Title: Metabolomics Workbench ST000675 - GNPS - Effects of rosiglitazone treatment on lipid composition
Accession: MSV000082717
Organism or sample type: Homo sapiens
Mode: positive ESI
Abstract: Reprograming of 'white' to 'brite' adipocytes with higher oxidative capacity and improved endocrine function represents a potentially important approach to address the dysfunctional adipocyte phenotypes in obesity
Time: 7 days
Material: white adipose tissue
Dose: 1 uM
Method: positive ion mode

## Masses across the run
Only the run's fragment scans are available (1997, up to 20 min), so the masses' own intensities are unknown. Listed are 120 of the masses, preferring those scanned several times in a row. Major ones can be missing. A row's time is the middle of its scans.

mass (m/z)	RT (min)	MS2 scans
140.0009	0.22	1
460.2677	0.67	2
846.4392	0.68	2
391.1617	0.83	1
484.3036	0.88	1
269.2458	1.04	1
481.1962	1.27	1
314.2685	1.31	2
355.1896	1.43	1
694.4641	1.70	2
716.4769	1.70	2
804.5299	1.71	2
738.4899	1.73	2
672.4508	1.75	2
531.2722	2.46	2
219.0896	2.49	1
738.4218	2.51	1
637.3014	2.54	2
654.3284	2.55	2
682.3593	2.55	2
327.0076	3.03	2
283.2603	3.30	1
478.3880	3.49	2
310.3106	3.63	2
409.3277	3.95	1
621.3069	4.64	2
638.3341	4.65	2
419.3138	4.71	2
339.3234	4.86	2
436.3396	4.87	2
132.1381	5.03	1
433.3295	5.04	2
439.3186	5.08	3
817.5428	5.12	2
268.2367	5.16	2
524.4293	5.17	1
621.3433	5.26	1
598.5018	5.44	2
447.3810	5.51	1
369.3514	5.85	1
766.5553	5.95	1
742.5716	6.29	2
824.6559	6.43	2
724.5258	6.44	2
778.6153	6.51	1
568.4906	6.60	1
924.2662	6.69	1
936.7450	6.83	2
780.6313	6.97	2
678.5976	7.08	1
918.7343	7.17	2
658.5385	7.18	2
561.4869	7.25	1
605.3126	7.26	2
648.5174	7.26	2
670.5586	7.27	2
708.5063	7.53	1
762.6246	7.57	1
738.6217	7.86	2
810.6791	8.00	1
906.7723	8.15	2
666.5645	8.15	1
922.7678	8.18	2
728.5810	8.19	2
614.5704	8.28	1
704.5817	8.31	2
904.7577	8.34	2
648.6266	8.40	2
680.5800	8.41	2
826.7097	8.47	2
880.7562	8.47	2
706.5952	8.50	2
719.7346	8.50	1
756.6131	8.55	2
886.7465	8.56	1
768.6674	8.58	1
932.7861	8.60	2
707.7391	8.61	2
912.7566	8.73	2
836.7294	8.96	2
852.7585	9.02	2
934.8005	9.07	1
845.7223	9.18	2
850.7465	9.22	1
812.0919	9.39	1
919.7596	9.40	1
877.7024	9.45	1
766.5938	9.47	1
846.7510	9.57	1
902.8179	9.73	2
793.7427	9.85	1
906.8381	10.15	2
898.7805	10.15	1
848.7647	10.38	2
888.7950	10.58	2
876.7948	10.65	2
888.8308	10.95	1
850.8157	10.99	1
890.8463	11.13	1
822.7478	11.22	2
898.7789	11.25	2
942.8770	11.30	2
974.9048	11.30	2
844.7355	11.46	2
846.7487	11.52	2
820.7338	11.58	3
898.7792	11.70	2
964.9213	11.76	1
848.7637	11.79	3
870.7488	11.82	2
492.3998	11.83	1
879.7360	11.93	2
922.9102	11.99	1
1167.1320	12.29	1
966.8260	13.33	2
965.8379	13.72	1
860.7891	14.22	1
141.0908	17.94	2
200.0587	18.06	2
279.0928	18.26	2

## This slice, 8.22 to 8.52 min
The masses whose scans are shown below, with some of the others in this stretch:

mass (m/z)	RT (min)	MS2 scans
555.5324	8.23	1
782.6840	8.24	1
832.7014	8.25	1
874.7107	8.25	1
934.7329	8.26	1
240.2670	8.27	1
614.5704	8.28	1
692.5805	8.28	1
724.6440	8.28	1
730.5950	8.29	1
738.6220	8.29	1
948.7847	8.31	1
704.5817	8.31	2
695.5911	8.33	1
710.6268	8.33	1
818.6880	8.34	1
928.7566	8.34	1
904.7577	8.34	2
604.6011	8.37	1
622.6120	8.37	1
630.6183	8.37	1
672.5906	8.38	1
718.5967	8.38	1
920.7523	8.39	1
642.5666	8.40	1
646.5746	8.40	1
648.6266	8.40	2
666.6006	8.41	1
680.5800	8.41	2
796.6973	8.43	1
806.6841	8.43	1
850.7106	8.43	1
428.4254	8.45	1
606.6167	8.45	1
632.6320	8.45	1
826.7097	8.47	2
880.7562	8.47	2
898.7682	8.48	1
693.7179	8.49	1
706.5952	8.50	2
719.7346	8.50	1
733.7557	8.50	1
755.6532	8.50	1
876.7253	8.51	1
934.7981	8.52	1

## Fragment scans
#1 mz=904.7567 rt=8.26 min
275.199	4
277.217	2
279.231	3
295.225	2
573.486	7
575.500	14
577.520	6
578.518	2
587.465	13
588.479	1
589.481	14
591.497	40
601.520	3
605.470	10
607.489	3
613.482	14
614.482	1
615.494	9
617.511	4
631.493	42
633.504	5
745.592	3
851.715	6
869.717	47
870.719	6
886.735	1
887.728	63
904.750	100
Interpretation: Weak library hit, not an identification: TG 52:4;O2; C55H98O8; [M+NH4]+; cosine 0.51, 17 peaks.

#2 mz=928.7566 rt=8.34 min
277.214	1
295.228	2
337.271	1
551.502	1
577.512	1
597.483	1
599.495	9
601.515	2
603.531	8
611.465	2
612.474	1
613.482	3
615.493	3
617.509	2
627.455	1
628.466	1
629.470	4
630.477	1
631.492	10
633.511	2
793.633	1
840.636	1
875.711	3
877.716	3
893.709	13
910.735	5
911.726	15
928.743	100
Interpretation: Best ion formula, uncertain: C57H102NO8+. This scan alone may not settle the call.
Peak assignments: 911.726 C57H99O8+ (NH3 lost) | 875.711 C57H95O6+ (2 H2O + NH3 lost) | 633.511 C39H69O6+ | 631.492 C39H67O6+ | 630.477 C38H64NO6+ | 617.509 C39H69O5+ | 615.493 C39H67O5+ | 613.482 C39H65O5+ | 611.465 C39H63O5+ | 603.531 C39H71O4+ | 601.515 C39H69O4+ | 597.483 C39H65O4+ | 551.502 C35H67O4+ | 337.271 C21H37O3+ | 295.228 C18H31O3+ | 277.214 C18H29O2+

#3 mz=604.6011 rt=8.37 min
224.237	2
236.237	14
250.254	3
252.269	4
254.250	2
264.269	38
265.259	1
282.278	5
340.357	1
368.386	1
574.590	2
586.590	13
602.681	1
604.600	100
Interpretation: Ion formula C40H78NO2+; adduct and structure open. Class: Sphingolipids.
Peak assignments: 604.600 C40H78NO2+ (precursor) | 586.590 C40H76NO+ (H2O lost) | 574.590 C39H76NO+ (CH2O lost) | 282.278 C18H36NO+ | 264.269 C18H34N+ | 254.250 C16H32NO+ | 252.269 C17H34N+ | 250.254 C17H32N+ | 236.237 C16H30N+ | 224.237 C15H30N+

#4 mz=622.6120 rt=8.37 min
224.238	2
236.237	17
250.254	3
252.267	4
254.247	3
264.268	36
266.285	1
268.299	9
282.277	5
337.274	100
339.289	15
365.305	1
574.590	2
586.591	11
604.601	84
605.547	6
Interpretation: Level 3: Cer 40:1;O2 | C40H79NO3 | [M+H]+. Sum composition; the individual chains are not resolved.
Peak assignments: 604.601 C40H78NO2+ (H2O lost) | 586.591 C40H76NO+ (2 H2O lost) | 339.289 C21H39O3+ | 337.274 C21H37O3+ | 282.277 C18H36NO+ | 268.299 C18H38N+ | 264.268 C18H34N+ | 236.237 C16H30N+

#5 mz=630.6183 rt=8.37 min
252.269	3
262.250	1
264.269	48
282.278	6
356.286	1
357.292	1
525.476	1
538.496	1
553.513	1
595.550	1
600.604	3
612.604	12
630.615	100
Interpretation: Ion formula C42H80NO2+; adduct and structure open. Class: Sphingolipids.
Peak assignments: 630.615 C42H80NO2+ (precursor) | 612.604 C42H78NO+ (H2O lost) | 600.604 C41H78NO+ (CH2O lost) | 282.278 C18H36NO+ | 264.269 C18H34N+ | 252.269 C17H34N+

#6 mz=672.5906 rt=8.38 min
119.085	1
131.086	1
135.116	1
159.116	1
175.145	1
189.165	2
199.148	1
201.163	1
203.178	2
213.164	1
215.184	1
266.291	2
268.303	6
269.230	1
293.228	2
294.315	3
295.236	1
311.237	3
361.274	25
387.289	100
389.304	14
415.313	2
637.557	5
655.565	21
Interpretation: C43H78NO4+; most likely C43H74O4 as [M+NH4]+. No structure assigned. Class: Glycerolipids.
Peak assignments: 655.565 C43H75O4+ (NH3 lost) | 637.557 C43H73O3+ (H2O + NH3 lost) | 389.304 C25H41O3+ | 387.289 C25H39O3+ | 361.274 C23H37O3+

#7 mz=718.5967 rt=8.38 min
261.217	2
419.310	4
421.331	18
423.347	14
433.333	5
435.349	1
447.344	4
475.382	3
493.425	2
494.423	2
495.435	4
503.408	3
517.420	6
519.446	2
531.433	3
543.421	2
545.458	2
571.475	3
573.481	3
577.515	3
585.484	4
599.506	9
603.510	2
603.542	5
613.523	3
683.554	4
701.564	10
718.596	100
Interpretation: Best ion formula, uncertain: C44H80NO6+.
Peak assignments: 718.596 C44H80NO6+ (precursor) | 613.523 C40H69O4+ | 603.510 C42H67O2+ | 599.506 C39H67O4+ | 585.484 C38H65O4+ | 577.515 C37H69O4+ | 571.475 C37H63O4+ | 545.458 C35H61O4+ | 517.420 C33H57O4+ | 503.408 C32H55O4+ | 494.423 C30H56NO4+ | 493.425 C31H57O4+ | 447.344 C28H47O4+ | 435.349 C27H47O4+ | 433.333 C27H45O4+ | 423.347 C26H47O4+ | 421.331 C26H45O4+

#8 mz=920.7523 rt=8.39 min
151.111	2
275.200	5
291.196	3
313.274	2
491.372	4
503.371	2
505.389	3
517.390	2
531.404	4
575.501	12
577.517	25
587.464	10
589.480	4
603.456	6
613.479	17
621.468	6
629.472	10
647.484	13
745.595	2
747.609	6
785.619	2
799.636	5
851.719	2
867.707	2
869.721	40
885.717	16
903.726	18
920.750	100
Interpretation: Best ion formula, uncertain: C55H102NO9+. Class: Glycerolipids.
Peak assignments: 920.750 C55H102NO9+ (precursor) | 903.726 C55H99O9+ (NH3 lost) | 885.717 C55H97O8+ (H2O + NH3 lost) | 867.707 C55H95O7+ (2 H2O + NH3 lost) | 747.609 C46H83O7+ | 745.595 C46H81O7+ | 647.484 C39H67O7+ | 621.468 C37H65O7+ | 589.480 C37H65O5+ | 587.464 C37H63O5+ | 577.517 C37H69O4+ | 575.501 C37H67O4+ | 531.404 C33H55O5+ | 505.389 C31H53O5+ | 491.372 C30H51O5+ | 313.274 C19H37O3+ | 291.196 C18H27O3+ | 275.200 C18H27O2+ | 151.111 C10H15O+

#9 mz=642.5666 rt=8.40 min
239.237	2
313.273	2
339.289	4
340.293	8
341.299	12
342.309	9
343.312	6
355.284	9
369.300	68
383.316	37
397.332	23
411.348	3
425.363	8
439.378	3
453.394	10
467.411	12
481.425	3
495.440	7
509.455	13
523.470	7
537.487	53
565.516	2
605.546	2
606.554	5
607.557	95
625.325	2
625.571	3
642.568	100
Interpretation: Best ion formula, uncertain: C38H76NO6+.
Peak assignments: 642.568 C38H76NO6+ (precursor) | 537.487 C34H65O4+ | 523.470 C33H63O4+ | 509.455 C32H61O4+ | 495.440 C31H59O4+ | 467.411 C29H55O4+ | 453.394 C28H53O4+ | 425.363 C26H49O4+ | 397.332 C24H45O4+ | 383.316 C23H43O4+ | 369.300 C22H41O4+ | 355.284 C21H39O4+ | 339.289 C21H39O3+

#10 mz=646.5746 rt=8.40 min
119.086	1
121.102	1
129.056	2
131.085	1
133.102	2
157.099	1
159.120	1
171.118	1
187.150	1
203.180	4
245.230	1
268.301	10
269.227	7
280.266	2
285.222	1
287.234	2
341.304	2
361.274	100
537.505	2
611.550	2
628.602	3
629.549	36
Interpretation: Best ion formula, uncertain: C41H76NO4+.
Peak assignments: 629.549 C41H73O4+ (NH3 lost) | 361.274 C23H37O3+ | 269.227 C20H29+ | 268.301 C18H38N+ | 203.180 C15H23+

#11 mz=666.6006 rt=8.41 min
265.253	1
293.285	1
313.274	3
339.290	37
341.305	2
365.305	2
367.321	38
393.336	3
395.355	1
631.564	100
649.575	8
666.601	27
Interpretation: Lipid: DG 18:1_20:1 (C41H76O5, [M+NH4]+).
Peak assignments: 666.601 C41H80NO5+ (precursor) | 649.575 C41H77O5+ (NH3 lost) | 631.564 C41H75O4+ (H2O + NH3 lost) | 367.321 C23H43O3+ | 339.290 C21H39O3+

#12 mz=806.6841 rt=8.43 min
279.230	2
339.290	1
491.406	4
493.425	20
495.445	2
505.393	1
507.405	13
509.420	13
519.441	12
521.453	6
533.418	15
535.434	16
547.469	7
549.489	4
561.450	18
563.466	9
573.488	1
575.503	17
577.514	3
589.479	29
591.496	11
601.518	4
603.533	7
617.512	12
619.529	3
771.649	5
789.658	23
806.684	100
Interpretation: Best ion formula, uncertain: C49H92NO7+.
Peak assignments: 806.684 C49H92NO7+ (precursor) | 789.658 C49H89O7+ (NH3 lost) | 771.649 C49H87O6+ (H2O + NH3 lost) | 619.529 C39H71O5+ | 617.512 C39H69O5+ | 603.533 C39H71O4+ | 601.518 C39H69O4+ | 591.496 C37H67O5+ | 589.479 C37H65O5+ | 577.514 C37H69O4+ | 575.503 C37H67O4+ | 573.488 C37H65O4+ | 563.466 C35H63O5+ | 561.450 C35H61O5+ | 549.489 C35H65O4+ | 547.469 C35H63O4+ | 535.434 C33H59O5+ | 533.418 C33H57O5+ | 521.453 C33H61O4+ | 519.441 C33H59O4+ | 509.420 C31H57O5+ | 507.405 C31H55O5+ | 505.393 C31H53O5+ | 495.445 C31H59O4+ | 493.425 C31H57O4+ | 491.406 C31H55O4+ | 339.290 C21H39O3+ | 279.230 C18H31O2+

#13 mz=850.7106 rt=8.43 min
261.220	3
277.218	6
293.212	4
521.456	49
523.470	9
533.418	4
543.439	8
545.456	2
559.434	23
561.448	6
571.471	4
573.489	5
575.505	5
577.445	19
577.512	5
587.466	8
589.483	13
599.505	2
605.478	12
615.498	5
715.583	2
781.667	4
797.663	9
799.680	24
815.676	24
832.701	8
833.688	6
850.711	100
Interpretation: C51H96NO8+; most likely C51H92O8 as [M+NH4]+. No structure assigned.
Peak assignments: 850.711 C51H96NO8+ (precursor) | 833.688 C51H93O8+ (NH3 lost) | 832.701 C51H94NO7+ (H2O lost) | 815.676 C51H91O7+ (H2O + NH3 lost) | 797.663 C51H89O6+ (2 H2O + NH3 lost) | 605.478 C37H65O6+ | 589.483 C37H65O5+ | 577.445 C35H61O6+ | 575.505 C37H67O4+ | 573.489 C37H65O4+ | 561.448 C35H61O5+ | 545.456 C35H61O4+ | 533.418 C33H57O5+ | 523.470 C33H63O4+ | 521.456 C33H61O4+ | 293.212 C18H29O3+ | 277.218 C18H29O2+ | 261.220 C18H29O+

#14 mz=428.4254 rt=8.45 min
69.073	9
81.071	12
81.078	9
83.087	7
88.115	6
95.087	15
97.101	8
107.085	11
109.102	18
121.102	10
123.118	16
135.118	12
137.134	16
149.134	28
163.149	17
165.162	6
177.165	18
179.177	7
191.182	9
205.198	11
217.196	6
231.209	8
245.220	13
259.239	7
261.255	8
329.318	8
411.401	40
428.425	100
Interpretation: Ion formula C30H54N+; adduct and structure open. This scan alone may not settle the call.
Peak assignments: 428.425 C30H54N+ (precursor) | 411.401 C30H51+ (NH3 lost) | 329.318 C24H41+ (C6H13N lost) | 231.209 C17H27+ | 217.196 C16H25+ | 177.165 C13H21+ | 163.149 C12H19+ | 123.118 C9H15+ | 121.102 C9H13+ | 109.102 C8H13+ | 107.085 C8H11+ | 97.101 C7H13+ | 81.071 C6H9+

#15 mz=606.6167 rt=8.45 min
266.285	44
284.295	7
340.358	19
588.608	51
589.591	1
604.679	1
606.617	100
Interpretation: Ion formula C40H80NO2+; adduct and structure open. Class: Sphingolipids.
Peak assignments: 606.617 C40H80NO2+ (precursor) | 588.608 C40H78NO+ (H2O lost) | 340.358 C22H46NO+ | 284.295 C18H38NO+ | 266.285 C18H36N+

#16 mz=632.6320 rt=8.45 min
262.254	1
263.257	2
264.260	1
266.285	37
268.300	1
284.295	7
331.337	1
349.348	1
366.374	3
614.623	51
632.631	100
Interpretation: Ion formula C42H82NO2+; adduct and structure open.
Peak assignments: 632.631 C42H82NO2+ (precursor) | 614.623 C42H80NO+ (H2O lost) | 366.374 C24H48NO+ | 284.295 C18H38NO+ | 266.285 C18H36N+

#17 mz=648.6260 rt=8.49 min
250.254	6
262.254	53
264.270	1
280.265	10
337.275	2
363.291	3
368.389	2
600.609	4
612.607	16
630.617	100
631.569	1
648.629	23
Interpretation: C42H82NO3+; most likely C42H81NO3 as [M+H]+. No structure assigned. Class: Sphingolipids.
Peak assignments: 648.629 C42H82NO3+ (precursor) | 630.617 C42H80NO2+ (H2O lost) | 612.607 C42H78NO+ (2 H2O lost) | 280.265 C18H34NO+ | 262.254 C18H32N+ | 250.254 C17H32N+

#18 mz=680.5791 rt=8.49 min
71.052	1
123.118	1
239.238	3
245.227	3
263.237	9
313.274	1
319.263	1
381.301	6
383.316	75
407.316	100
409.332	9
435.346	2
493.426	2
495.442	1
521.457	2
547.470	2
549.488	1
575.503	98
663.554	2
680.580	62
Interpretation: C41H78NO6+; most likely C41H74O6 as [M+NH4]+. No structure assigned. Class: Glycerolipids.
Peak assignments: 680.580 C41H78NO6+ (precursor) | 575.503 C37H67O4+ | 409.332 C25H45O4+ | 407.316 C25H43O4+ | 383.316 C23H43O4+ | 381.301 C23H41O4+ | 263.237 C18H31O+

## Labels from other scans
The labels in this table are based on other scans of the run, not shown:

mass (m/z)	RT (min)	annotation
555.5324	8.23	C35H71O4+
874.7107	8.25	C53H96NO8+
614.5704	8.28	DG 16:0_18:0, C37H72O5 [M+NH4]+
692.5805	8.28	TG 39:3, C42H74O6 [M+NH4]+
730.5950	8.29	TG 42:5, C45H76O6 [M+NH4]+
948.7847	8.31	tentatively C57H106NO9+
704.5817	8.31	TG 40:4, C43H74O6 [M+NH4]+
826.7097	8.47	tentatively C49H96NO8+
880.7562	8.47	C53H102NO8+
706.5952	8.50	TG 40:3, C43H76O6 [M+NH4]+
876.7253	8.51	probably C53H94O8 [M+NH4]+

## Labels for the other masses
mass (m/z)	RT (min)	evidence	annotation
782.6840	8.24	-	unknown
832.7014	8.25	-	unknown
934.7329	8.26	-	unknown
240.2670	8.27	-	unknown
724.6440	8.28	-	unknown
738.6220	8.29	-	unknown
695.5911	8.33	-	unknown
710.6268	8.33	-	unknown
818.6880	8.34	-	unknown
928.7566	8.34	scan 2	tentatively C57H102NO8+
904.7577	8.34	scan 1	unknown
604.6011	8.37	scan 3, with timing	probably [M+H-H2O]+ of the molecule that gives 622.6120 (Cer 40:1;O2)
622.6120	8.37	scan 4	Cer 40:1;O2, C40H79NO3 [M+H]+
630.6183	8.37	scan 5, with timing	probably [M+H-H2O]+ of the molecule that gives 648.6266 (C42H81NO3)
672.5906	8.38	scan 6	probably C43H74O4 [M+NH4]+
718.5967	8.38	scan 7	tentatively C44H80NO6+
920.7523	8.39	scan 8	tentatively C55H102NO9+
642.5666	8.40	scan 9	tentatively C38H76NO6+
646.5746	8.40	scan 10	tentatively C41H76NO4+
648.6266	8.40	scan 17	probably C42H81NO3 [M+H]+
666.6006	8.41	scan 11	DG 18:1_20:1, C41H76O5 [M+NH4]+
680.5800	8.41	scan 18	probably C41H74O6 [M+NH4]+
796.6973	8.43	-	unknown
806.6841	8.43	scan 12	tentatively C49H92NO7+
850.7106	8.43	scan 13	probably C51H92O8 [M+NH4]+
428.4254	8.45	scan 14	probably C30H54N+
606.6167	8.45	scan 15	C40H80NO2+
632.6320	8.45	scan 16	C42H82NO2+
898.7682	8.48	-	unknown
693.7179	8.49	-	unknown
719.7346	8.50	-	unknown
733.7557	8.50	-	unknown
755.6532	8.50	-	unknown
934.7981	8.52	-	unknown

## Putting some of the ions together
- At 8.37 min, 2 masses probably come from one molecule, Cer 40:1;O2 (C40H79NO3): 622.6120 [M+H]+ and 604.6011 [M+H-H2O]+.
- At 8.40 min, 2 masses probably come from one molecule, C42H81NO3: 648.6266 [M+H]+ and 630.6183 [M+H-H2O]+.